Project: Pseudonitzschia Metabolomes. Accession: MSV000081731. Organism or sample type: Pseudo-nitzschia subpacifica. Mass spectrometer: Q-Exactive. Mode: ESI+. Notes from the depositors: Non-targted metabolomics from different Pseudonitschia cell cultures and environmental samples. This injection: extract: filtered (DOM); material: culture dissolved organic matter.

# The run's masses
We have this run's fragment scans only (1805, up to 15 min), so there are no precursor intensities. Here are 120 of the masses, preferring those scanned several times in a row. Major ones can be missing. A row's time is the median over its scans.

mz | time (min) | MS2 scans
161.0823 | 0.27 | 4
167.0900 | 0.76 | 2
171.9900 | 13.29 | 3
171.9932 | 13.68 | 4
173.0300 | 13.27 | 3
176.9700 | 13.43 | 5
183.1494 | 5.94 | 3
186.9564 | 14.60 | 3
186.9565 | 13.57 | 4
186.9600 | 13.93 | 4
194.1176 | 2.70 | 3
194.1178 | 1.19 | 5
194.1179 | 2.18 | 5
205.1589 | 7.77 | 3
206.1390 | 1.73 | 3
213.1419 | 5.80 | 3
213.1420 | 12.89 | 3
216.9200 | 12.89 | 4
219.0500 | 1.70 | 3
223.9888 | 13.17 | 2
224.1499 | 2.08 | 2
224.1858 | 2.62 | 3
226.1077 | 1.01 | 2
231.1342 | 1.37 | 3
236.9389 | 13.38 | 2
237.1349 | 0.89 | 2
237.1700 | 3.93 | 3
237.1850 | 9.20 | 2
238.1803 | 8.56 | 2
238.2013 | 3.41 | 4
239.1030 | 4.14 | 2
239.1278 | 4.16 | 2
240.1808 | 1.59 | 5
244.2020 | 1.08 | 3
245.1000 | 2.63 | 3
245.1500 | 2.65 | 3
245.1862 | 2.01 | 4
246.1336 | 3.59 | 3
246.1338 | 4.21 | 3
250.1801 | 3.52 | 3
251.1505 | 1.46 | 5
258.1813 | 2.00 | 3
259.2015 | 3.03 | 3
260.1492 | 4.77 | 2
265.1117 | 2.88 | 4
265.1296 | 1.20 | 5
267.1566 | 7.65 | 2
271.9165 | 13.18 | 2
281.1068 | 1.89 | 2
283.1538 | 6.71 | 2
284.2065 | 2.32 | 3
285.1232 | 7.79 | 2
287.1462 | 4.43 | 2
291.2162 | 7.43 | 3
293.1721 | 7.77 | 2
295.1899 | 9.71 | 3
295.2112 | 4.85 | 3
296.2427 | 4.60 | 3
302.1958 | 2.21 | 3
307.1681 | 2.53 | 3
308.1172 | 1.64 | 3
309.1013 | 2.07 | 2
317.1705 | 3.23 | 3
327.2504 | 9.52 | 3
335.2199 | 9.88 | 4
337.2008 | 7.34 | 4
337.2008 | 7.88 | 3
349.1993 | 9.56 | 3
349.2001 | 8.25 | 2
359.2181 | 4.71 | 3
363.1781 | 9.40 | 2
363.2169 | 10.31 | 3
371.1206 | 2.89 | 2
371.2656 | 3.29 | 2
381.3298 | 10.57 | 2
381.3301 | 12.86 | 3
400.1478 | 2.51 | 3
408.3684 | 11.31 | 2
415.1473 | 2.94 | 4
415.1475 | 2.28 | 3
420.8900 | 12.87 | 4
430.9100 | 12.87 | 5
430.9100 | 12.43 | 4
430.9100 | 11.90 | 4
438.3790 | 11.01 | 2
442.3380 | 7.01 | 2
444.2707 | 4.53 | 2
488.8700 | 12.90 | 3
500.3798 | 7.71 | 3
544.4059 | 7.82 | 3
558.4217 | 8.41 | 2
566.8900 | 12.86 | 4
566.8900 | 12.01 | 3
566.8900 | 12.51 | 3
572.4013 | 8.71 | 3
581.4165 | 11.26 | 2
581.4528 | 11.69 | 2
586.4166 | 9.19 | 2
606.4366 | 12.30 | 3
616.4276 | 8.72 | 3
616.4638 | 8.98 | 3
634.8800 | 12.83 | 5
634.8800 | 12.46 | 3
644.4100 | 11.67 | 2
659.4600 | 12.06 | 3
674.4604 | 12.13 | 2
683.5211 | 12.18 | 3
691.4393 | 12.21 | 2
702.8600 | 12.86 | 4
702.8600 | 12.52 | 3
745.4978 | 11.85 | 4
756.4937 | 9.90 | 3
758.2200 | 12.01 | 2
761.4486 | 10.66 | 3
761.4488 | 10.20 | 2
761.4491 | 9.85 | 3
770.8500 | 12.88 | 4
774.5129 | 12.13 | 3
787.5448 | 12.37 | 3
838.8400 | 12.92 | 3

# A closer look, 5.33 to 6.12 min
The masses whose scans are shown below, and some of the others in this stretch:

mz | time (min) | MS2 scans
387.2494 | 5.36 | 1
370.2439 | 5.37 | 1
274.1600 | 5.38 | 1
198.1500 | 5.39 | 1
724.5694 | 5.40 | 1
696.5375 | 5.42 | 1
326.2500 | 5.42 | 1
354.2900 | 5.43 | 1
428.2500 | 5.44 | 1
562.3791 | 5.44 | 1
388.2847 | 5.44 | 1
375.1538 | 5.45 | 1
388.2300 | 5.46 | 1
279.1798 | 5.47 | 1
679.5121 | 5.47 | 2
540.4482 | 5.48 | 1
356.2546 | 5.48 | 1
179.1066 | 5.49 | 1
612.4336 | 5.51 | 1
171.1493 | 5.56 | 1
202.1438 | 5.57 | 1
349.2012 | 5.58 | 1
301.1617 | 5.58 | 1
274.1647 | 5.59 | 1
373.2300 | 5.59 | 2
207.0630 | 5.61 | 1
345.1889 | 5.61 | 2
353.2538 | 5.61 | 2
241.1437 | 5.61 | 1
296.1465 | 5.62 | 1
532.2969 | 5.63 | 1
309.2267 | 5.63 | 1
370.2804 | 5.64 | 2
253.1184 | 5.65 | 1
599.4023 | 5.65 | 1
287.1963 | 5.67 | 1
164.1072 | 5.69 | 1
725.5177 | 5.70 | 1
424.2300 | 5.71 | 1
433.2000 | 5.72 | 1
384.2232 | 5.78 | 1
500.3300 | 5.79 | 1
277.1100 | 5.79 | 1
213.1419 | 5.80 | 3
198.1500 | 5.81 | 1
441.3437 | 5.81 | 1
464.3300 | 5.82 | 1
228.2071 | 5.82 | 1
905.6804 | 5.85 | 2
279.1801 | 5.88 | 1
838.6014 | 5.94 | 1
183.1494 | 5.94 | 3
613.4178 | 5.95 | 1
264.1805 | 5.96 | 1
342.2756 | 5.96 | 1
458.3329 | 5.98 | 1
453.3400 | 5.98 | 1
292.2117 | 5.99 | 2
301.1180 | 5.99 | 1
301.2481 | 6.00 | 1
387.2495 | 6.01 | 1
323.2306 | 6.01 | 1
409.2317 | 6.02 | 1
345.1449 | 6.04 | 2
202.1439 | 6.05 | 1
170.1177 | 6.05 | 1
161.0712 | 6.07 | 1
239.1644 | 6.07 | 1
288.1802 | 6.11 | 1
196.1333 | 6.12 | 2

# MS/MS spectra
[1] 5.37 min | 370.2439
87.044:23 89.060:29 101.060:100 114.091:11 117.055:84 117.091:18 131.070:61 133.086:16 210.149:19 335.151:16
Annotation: Tentative composition C16H36NO8+. Confidence 0.62.
Peak formulas, by exact mass: 133.086 = C6H13O3+; 131.070 = C6H11O3+; 117.091 = C6H13O2+; 117.055 = C5H9O3+; 114.091 = C6H12NO+; 101.060 = C5H9O2+; 89.060 = C4H9O2+; 87.044 = C4H7O2+

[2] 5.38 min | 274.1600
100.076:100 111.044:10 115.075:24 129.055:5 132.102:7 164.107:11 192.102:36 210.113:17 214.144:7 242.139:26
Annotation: Low-mass fragments fit 132.102 C6H14NO2+, 115.075 C6H11O2+, 111.044 C6H7O2+, 100.076 C5H10NO+. No formula scored well. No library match.

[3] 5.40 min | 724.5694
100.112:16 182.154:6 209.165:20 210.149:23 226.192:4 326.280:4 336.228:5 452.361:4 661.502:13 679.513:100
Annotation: Losses from the precursor: C2H7N to 679.513. Low-mass fragments fit 100.112 C6H14N+. No formula scored well. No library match.

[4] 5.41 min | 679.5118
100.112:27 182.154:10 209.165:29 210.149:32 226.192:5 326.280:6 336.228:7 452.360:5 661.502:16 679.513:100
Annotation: Tentatively O=C1CCCCC(=O)NCCCCCCNC(=O)CCCCC(=O)NCCCCCCNC(=O)CCCCC(=O)NCCCCCCN1 or a related isomer (C36H66N6O6, [M+H]+). Confidence 0.51. Likely class: Lactams.
Peak formulas, by exact mass: 679.513 = C36H67N6O6+ (precursor); 661.502 = C36H65N6O5+; 452.360 = C24H46N5O3+; 336.228 = C18H30N3O3+; 326.280 = C18H36N3O2+; 226.192 = C12H24N3O+; 210.149 = C12H20NO2+; 209.165 = C12H21N2O+; 182.154 = C11H20NO+; 100.112 = C6H14N+
Candidates for C36H66N6O6 [M+H]+, with the chance of each: O=C1CCCCC(=O)NCCCCCCNC(=O)CCCCC(=O)NCCCCCCNC(=O)CCCCC(=O)NCCCCCCN1, p=35%; none of these, p=65%

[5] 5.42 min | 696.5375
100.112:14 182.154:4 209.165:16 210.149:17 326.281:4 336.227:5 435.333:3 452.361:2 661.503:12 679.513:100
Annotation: Elutes with scan 4, and together they fit one molecule, C36H66N6O6, as [M+H]+ there and [M+NH4]+ here. [M+NH4]+ of C36H66N6O6; best candidate, uncertain: O=C1CCCCC(=O)NCCCCCCNC(=O)CCCCC(=O)NCCCCCCNC(=O)CCCCC(=O)NCCCCCCN1. Confidence 0.57.
Peak formulas, by exact mass: 679.513 = C36H67N6O6+; 661.503 = C36H65N6O5+; 326.281 = C18H36N3O2+; 210.149 = C12H20NO2+; 209.165 = C12H21N2O+; 182.154 = C11H20NO+; 100.112 = C6H14N+
Candidates for C36H66N6O6 [M+NH4]+, with the chance of each: O=C1CCCCC(=O)NCCCCCCNC(=O)CCCCC(=O)NCCCCCCNC(=O)CCCCC(=O)NCCCCCCN1, p=57%; none of these, p=43%

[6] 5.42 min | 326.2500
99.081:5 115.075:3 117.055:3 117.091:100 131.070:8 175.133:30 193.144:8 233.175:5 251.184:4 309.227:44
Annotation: Low-mass fragments fit 117.091 C6H13O2+. No formula scored well. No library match.

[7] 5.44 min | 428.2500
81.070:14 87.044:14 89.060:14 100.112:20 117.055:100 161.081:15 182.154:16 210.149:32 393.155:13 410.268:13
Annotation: Low-mass fragments fit 117.055 C5H9O3+, 100.112 C6H14N+, 89.060 C4H9O2+, 87.044 C4H7O2+, 81.070 C6H9+. Ranked ion formulas (unconfirmed): C18H38NO10+ 0.47. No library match.

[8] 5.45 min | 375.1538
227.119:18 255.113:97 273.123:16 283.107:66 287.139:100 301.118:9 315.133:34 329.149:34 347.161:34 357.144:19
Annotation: Losses from the precursor: H2O to 357.144, CH2O2 to 329.149, C2H4O2 to 315.133. Ranked ion formulas (unconfirmed): C15H29NaO7P+ 0.12. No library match.

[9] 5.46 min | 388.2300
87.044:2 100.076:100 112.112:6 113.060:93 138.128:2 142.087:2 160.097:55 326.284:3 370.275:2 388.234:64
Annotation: Low-mass fragments fit 160.097 C7H14NO3+, 113.060 C6H9O2+, 112.112 C7H14N+, 100.076 C5H10NO+. No formula scored well. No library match.

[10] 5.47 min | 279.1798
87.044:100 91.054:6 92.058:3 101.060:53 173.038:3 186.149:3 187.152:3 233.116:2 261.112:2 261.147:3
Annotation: Low-mass fragments fit 101.060 C5H9O2+, 91.054 C7H7+, 87.044 C4H7O2+. Ranked ion formulas (unconfirmed): C13H27O6+ 0.42. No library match.

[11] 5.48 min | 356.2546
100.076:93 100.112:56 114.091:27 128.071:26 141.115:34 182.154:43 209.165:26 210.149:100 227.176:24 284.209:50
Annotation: Low-mass fragments fit 128.071 C6H10NO2+, 114.091 C6H12NO+, 100.112 C6H14N+, 100.076 C5H10NO+. Ranked ion formulas (unconfirmed): C18H34N3O4+ 0.49. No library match.

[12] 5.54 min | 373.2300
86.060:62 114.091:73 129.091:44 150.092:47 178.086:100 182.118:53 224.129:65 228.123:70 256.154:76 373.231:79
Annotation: Low-mass fragments fit 150.092 C9H12NO+, 129.091 C7H13O2+, 114.091 C6H12NO+, 86.060 C4H8NO+. No formula scored well. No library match.

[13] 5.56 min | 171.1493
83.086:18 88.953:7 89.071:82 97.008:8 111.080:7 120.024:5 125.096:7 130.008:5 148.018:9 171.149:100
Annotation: Ion C9H19N2O+, likely [M+H]+ of C9H18N2O; structure open. Confidence 0.88.
Peak formulas, by exact mass: 171.149 = C9H19N2O+ (precursor); 125.096 = C8H13O+; 111.080 = C7H11O+; 89.071 = C3H9N2O+; 83.086 = C6H11+
Candidates for C9H18N2O [M+H]+, with the chance of each: 2-amino-N-cyclohexylpropanamide, CC(N)C(=O)NC1CCCCC1, p=7%; 2-(methylamino)-N-(1-methylcyclopentyl)acetamide, CNCC(=O)NC1(C)CCCC1, p=4%; 1-Cyclohexyl-3-ethylurea, CCNC(=O)NC1CCCCC1, p=4%; none of these, p=85%

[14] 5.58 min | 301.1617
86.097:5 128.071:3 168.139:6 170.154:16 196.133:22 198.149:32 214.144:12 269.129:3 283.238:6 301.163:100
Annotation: Low-mass fragments fit 170.154 C10H20NO+, 128.071 C6H10NO2+, 86.097 C5H12N+. No formula scored well. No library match.

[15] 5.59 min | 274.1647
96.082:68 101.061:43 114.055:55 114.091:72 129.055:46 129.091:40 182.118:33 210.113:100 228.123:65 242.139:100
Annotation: Ion C13H24NO5+, likely [M+H]+ of C13H23NO5; structure open. Confidence 1.00. Likely class: Fatty Acyls.
Peak formulas, by exact mass: 242.139 = C12H20NO4+; 228.123 = C11H18NO4+; 210.113 = C11H16NO3+; 182.118 = C10H16NO2+; 129.091 = C7H13O2+; 129.055 = C6H9O3+; 114.091 = C6H12NO+; 114.055 = C5H8NO2+
Candidates for C13H23NO5 [M+H]+, with the chance of each: COC(=O)CCCCCNC(=O)CCCC(=O)OC (in silico), p=11%; 6-[(6-methoxy-6-oxohexyl)amino]-6-oxohexanoic acid, COC(=O)CCCCCNC(=O)CCCCC(=O)O, p=4%; none of these, p=85%

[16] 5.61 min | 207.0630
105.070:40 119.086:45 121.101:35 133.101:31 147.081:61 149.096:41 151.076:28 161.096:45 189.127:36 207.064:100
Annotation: Low-mass fragments fit 151.076 C9H11O2+, 105.070 C8H9+. No formula scored well. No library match.

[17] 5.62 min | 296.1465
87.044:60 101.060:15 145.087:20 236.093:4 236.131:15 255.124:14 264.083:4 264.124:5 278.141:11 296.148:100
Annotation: Comes out with scan 15, and the two masses fit one molecule, C13H23NO5, as [M+H]+ there and [M+Na]+ here. Without that clue: Low-mass fragments fit 145.087 C7H13O3+, 101.060 C5H9O2+, 87.044 C4H7O2+. No formula scored well. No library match.

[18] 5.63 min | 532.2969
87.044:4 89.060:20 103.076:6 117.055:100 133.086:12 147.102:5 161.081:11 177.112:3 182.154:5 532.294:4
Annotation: Tentatively COC(=O)COCCOCCOCCOCCOCCOCCOCCOCCOCC(=O)OC or a related isomer (C22H42O13, [M+NH4]+). Confidence 0.52. Likely class: Carboxylic acids and derivatives.
Peak formulas, by exact mass: 532.294 = C22H46NO13+ (precursor); 182.154 = C11H20NO+; 161.081 = C7H13O4+; 147.102 = C7H15O3+; 133.086 = C6H13O3+; 117.055 = C5H9O3+; 103.076 = C5H11O2+; 89.060 = C4H9O2+
Candidates for C22H42O13 [M+NH4]+, with the chance of each: COC(=O)COCCOCCOCCOCCOCCOCCOCCOCCOCC(=O)OC, p=42%; O=C(O)CCOCCOCCOCCOCCOCCOCCOCCOCCOCCC(=O)O, p=26%; none of these, p=32%

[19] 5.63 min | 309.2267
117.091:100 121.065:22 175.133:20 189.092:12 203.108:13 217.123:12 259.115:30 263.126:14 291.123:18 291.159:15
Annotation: Tentative composition C15H33O6+. A better scan would help confirm this. Confidence 0.59.
Peak formulas, by exact mass: 175.133 = C9H19O3+; 121.065 = C8H9O+; 117.091 = C6H13O2+

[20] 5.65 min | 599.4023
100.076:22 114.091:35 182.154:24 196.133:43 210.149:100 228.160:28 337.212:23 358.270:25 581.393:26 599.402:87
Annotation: Tentatively O=C(O)CCCCCNC(=O)CCCCCNC(=O)CCCCCNC(=O)CCCCCNC(=O)CCCCC(=O)O or a related isomer (C30H54N4O8, [M+H]+). Confidence 0.52. Likely class: Fatty Acyls.
Peak formulas, by exact mass: 599.402 = C30H55N4O8+ (precursor); 581.393 = C30H53N4O7+; 358.270 = C18H36N3O4+; 337.212 = C18H29N2O4+; 228.160 = C12H22NO3+; 210.149 = C12H20NO2+; 196.133 = C11H18NO2+; 182.154 = C11H20NO+; 114.091 = C6H12NO+; 100.076 = C5H10NO+
Candidates for C30H54N4O8 [M+H]+, with the chance of each: O=C(O)CCCCCNC(=O)CCCCCNC(=O)CCCCCNC(=O)CCCCCNC(=O)CCCCC(=O)O, p=12%; none of these, p=88%

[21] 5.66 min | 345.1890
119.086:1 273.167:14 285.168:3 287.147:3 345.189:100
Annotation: Ion C15H30NaO7+, likely [M+Na]+ of C15H30O7; structure open. A better scan would help confirm this. Confidence 0.90.
Peak formulas, by exact mass: 345.189 = C15H30NaO7+ (precursor); 287.147 = C12H24NaO6+; 285.168 = C13H26NaO5+; 273.167 = C12H26NaO5+; 119.086 = C9H11+
Candidates for C15H30O7 [M+Na]+, with the chance of each: CCCCOCCOCCOCCOCCOCCC(=O)O, p=42%; CC(O)COC(C)COC(C)COC(C)COCCC(=O)O, p=3%; none of these, p=55%

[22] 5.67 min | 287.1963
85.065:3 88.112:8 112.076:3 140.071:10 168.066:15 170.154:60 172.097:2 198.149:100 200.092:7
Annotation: Ion C14H27N2O4+, likely [M+H]+ of C14H26N2O4; structure open. Confidence 0.88. Likely class: Carboxylic acids and derivatives.
Peak formulas, by exact mass: 200.092 = C9H14NO4+; 198.149 = C11H20NO2+; 170.154 = C10H20NO+; 140.071 = C7H10NO2+; 88.112 = C5H14N+

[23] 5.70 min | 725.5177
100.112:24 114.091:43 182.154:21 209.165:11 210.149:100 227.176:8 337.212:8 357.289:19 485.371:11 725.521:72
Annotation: Low-mass fragments fit 114.091 C6H12NO+, 100.112 C6H14N+. No formula scored well. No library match.

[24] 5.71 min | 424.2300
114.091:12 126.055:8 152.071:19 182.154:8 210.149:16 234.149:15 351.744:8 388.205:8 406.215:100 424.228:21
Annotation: Low-mass fragments fit 152.071 C8H10NO2+, 126.055 C6H8NO2+, 114.091 C6H12NO+. No formula scored well. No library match.

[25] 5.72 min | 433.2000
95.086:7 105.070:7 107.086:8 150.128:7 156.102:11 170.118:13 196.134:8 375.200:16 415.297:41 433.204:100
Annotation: Low-mass fragments fit 170.118 C9H16NO2+, 156.102 C8H14NO2+, 150.128 C10H16N+, 107.086 C8H11+, 105.070 C8H9+, 95.086 C7H11+. No formula scored well. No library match.

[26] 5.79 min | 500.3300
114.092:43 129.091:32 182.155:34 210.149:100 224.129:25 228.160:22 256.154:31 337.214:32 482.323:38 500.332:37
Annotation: Low-mass fragments fit 129.091 C7H13O2+, 114.092 C6H12NO+. No formula scored well. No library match.

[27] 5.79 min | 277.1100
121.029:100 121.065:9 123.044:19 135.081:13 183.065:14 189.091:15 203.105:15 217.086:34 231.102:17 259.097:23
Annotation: Probably not a sample metabolite as such: calcium adduct ion, CaC12H19N3O2+. Confidence 0.55.

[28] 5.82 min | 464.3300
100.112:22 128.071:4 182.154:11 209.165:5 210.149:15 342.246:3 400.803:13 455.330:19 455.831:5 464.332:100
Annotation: Low-mass fragments fit 128.071 C6H10NO2+, 100.112 C6H14N+. No formula scored well. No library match.

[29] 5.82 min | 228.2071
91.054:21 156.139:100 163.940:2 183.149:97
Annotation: Tentative composition C12H26N3O+. Confidence 0.85.
Peak formulas, by exact mass: 183.149 = C10H19N2O+; 156.139 = C9H18NO+; 91.054 = C7H7+

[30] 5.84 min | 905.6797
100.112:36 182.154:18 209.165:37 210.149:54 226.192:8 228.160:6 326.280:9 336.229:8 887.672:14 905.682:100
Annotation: Ion C48H89N8O8+, likely [M+H]+ of C48H88N8O8; structure open. Confidence 0.78.
Peak formulas, by exact mass: 905.682 = C48H89N8O8+ (precursor); 887.672 = C48H87N8O7+; 336.229 = C18H30N3O3+; 326.280 = C18H36N3O2+; 228.160 = C12H22NO3+; 226.192 = C12H24N3O+; 210.149 = C12H20NO2+; 209.165 = C12H21N2O+; 182.154 = C11H20NO+; 100.112 = C6H14N+
Candidates for C48H88N8O8 [M+H]+, with the chance of each: O=C1CCCCC(=O)NCCCCCCNC(=O)CCCCC(=O)NCCCCCCNC(=O)CCCCC(=O)NCCCCCCNC(=O)CCCCC(=O)NCCCCCCN1, p=43%; none of these, p=57%

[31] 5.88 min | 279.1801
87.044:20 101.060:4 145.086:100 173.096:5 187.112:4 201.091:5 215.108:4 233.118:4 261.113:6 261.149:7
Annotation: Ion C13H27O6+, likely [M+H]+ of C13H26O6; structure open. Confidence 0.88.
Peak formulas, by exact mass: 145.086 = C7H13O3+; 101.060 = C5H9O2+; 87.044 = C4H7O2+

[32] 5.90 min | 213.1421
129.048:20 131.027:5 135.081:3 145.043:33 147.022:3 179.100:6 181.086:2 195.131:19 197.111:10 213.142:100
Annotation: Losses from the precursor: H2O to 195.131. No formula scored well. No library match.

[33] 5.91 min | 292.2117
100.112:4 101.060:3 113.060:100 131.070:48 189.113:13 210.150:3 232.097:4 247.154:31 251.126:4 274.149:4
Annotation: Ion C14H30NO5+, likely [M+NH4]+ of C14H26O5; structure open. Confidence 0.83.
Peak formulas, by exact mass: 247.154 = C12H23O5+; 189.113 = C9H17O4+; 131.070 = C6H11O3+; 113.060 = C6H9O2+

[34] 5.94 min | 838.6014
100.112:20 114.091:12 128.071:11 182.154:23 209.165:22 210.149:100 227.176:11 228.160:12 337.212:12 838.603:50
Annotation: Low-mass fragments fit 128.071 C6H10NO2+, 114.091 C6H12NO+, 100.112 C6H14N+. No formula scored well. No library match.

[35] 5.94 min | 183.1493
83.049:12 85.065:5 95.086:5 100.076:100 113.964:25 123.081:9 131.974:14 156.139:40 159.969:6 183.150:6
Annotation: Ion C10H19N2O+, likely [M+H]+ of C10H18N2O; structure open. Confidence 0.80.
Peak formulas, by exact mass: 183.150 = C10H19N2O+ (precursor); 156.139 = C9H18NO+; 123.081 = C8H11O+; 100.076 = C5H10NO+; 95.086 = C7H11+; 85.065 = C5H9O+; 83.049 = C5H7O+

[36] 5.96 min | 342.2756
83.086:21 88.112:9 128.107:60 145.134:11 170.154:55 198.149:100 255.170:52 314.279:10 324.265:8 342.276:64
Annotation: Ion C18H36N3O3+, likely [M+H]+ of C18H35N3O3; structure open. Confidence 0.90.
Peak formulas, by exact mass: 342.276 = C18H36N3O3+ (precursor); 324.265 = C18H34N3O2+; 255.170 = C13H23N2O3+; 198.149 = C11H20NO2+; 170.154 = C10H20NO+; 145.134 = C7H17N2O+; 128.107 = C7H14NO+; 88.112 = C5H14N+; 83.086 = C6H11+

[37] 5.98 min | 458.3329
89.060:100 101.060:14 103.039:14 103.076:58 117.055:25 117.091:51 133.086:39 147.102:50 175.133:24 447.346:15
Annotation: Ion C21H48NO9+, likely [M+NH4]+ of C21H44O9; structure open. Confidence 0.90. Likely class: Organooxygen compounds.
Peak formulas, by exact mass: 175.133 = C9H19O3+; 147.102 = C7H15O3+; 133.086 = C6H13O3+; 117.091 = C6H13O2+; 117.055 = C5H9O3+; 103.076 = C5H11O2+; 103.039 = C4H7O3+; 101.060 = C5H9O2+; 89.060 = C4H9O2+

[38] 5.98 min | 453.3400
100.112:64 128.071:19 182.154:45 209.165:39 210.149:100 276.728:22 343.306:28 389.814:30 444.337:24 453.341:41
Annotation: Low-mass fragments fit 128.071 C6H10NO2+, 100.112 C6H14N+. No formula scored well. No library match.

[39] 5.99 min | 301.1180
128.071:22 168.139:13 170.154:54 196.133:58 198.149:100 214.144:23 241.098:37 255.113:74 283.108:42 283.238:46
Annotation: Tentative composition C16H17N2O4+. A better scan would help confirm this. Some main peaks are unassigned, so the spectrum may be mixed.

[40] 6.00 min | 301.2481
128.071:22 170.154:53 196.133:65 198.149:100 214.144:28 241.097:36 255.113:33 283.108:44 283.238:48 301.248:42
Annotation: Ion C16H33N2O3+, likely [M+H]+ of C16H32N2O3; structure open. Confidence 0.92. Likely class: Fatty Acyls.
Peak formulas, by exact mass: 301.248 = C16H33N2O3+ (precursor); 283.238 = C16H31N2O2+; 214.144 = C11H20NO3+; 198.149 = C11H20NO2+; 170.154 = C10H20NO+; 128.071 = C6H10NO2+
Candidates for C16H32N2O3 [M+H]+, with the chance of each: CCCCCNC(=O)CCCCC(=O)NCCCCCO (in silico), p=18%; none of these, p=82%

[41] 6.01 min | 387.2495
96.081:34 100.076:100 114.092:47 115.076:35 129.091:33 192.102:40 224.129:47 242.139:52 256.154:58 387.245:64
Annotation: Ranked ion formulas (unconfirmed): C19H35N2O6+ 0.61. The first would be C19H34N2O6 as [M+H]+. Under C19H35N2O6+: assigned product ions: 256.154 C13H22NO4+, 242.139 C12H20NO4+, 224.129 C12H18NO3+, 192.102 C11H14NO2+, 129.091 C7H13O2+, 115.076 C6H11O2+, 114.092 C6H12NO+, 100.076 C5H10NO+, 96.081 C6H10N+. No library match.

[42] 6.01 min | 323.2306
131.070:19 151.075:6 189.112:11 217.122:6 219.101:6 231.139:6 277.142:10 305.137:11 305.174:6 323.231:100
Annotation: Appears at about the same time as scan 40, and together they fit one molecule, C16H32N2O3, as [M+H]+ there and [M+Na]+ here. The ion is then C16H32N2NaO3+.
Peak formulas, by exact mass: 323.231 = C16H32N2NaO3+ (precursor); 151.075 = C9H11O2+; 131.070 = C6H11O3+

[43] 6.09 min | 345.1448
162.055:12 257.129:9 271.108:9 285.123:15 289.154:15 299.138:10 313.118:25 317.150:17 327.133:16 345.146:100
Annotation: Ion C18H21N2O5+, likely [M+H]+ of C18H20N2O5; structure open. Confidence 0.83.
Peak formulas, by exact mass: 345.146 = C18H21N2O5+ (precursor); 327.133 = C18H19N2O4+; 317.150 = C17H21N2O4+; 313.118 = C17H17N2O4+; 289.154 = C16H21N2O3+; 285.123 = C16H17N2O3+; 271.108 = C15H15N2O3+; 257.129 = C15H17N2O2+; 162.055 = C9H8NO2+

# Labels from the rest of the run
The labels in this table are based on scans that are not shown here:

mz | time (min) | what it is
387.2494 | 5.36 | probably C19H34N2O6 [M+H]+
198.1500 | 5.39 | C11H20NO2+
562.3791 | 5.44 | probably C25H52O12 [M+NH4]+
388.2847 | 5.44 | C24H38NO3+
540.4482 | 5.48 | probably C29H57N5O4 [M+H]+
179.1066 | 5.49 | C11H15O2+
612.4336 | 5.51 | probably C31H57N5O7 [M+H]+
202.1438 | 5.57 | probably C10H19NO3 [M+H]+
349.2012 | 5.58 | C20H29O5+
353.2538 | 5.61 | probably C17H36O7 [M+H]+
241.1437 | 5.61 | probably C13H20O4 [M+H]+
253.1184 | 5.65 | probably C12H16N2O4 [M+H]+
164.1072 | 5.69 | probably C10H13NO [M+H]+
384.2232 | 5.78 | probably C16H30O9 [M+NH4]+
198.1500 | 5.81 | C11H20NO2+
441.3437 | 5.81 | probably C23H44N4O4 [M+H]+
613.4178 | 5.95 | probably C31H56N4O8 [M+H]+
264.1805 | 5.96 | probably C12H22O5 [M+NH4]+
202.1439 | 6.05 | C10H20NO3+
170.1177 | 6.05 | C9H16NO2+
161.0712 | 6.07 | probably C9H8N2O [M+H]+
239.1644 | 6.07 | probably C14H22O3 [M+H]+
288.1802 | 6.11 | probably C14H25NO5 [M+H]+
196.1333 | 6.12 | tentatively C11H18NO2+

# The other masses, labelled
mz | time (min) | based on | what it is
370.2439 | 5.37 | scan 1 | tentatively C16H36NO8+
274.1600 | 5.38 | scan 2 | unassigned
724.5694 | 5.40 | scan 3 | unassigned
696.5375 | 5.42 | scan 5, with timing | probably [M+NH4]+ of the molecule that gives 679.5121 (C36H66N6O6), usually a lab contaminant
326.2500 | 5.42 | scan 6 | unassigned
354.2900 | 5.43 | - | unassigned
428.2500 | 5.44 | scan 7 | unassigned
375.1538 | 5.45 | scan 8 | unassigned
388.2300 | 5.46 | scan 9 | unassigned
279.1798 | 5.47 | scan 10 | unassigned
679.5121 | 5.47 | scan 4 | tentatively O=C1CCCCC(=O)NCCCCCCNC(=O)CCCCC(=O)NCCCCCCNC(=O)CCCCC(=O)NCCCCCCN1 or an isomer, C36H66N6O6 [M+H]+, usually a lab contaminant
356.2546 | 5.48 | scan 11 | unassigned
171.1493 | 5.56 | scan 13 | probably C9H18N2O [M+H]+
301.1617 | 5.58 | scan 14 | unassigned
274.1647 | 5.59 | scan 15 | probably C13H23NO5 [M+H]+
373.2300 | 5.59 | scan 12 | unassigned
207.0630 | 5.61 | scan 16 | unassigned
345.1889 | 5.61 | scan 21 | probably C15H30O7 [M+Na]+
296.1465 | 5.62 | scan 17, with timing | probably [M+Na]+ of the molecule that gives 274.1647 (C13H23NO5)
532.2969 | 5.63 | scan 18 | tentatively COC(=O)COCCOCCOCCOCCOCCOCCOCCOCCOCC(=O)OC or an isomer, C22H42O13 [M+NH4]+, usually a lab contaminant
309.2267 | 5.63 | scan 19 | tentatively C15H33O6+
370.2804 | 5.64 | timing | probably [M+NH4]+ of the molecule that gives 353.2538 (C17H36O7)
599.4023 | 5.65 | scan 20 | tentatively O=C(O)CCCCCNC(=O)CCCCCNC(=O)CCCCCNC(=O)CCCCCNC(=O)CCCCC(=O)O or an isomer, C30H54N4O8 [M+H]+, usually a lab contaminant
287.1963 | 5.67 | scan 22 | probably C14H26N2O4 [M+H]+
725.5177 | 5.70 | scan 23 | unassigned
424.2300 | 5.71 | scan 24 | unassigned
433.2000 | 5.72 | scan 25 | unassigned
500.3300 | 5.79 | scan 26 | unassigned
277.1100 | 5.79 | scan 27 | probably a calcium adduct ion
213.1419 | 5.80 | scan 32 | unassigned
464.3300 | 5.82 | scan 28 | unassigned
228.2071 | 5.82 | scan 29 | tentatively C12H26N3O+
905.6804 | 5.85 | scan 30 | probably C48H88N8O8 [M+H]+
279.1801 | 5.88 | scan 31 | probably C13H26O6 [M+H]+
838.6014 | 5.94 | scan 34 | unassigned
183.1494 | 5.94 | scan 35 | probably C10H18N2O [M+H]+
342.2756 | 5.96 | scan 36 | probably C18H35N3O3 [M+H]+
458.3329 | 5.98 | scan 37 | probably C21H44O9 [M+NH4]+
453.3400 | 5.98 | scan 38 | unassigned
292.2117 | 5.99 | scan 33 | probably C14H26O5 [M+NH4]+
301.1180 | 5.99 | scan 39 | tentatively C16H17N2O4+ (the spectrum may be mixed)
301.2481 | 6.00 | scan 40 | probably C16H32N2O3 [M+H]+
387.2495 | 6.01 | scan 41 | unassigned
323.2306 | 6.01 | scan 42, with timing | probably [M+Na]+ of the molecule that gives 301.2481 (C16H32N2O3)
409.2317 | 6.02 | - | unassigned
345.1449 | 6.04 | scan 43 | probably C18H20N2O5 [M+H]+

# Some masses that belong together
- At 5.47 min, 2 masses probably come from one molecule, tentatively O=C1CCCCC(=O)NCCCCCCNC(=O)CCCCC(=O)NCCCCCCNC(=O)CCCCC(=O)NCCCCCCN1 or an isomer (C36H66N6O6), usually a lab contaminant: 679.5121 [M+H]+ and 696.5375 [M+NH4]+.
- At 5.59 min, 2 masses probably come from one molecule, C13H23NO5: 274.1647 [M+H]+ and 296.1465 [M+Na]+.
- At 5.61 min, 2 masses probably come from one molecule, C17H36O7: 353.2538 [M+H]+ and 370.2804 [M+NH4]+.
- At 6.00 min, 2 masses probably come from one molecule, C16H32N2O3: 301.2481 [M+H]+ and 323.2306 [M+Na]+.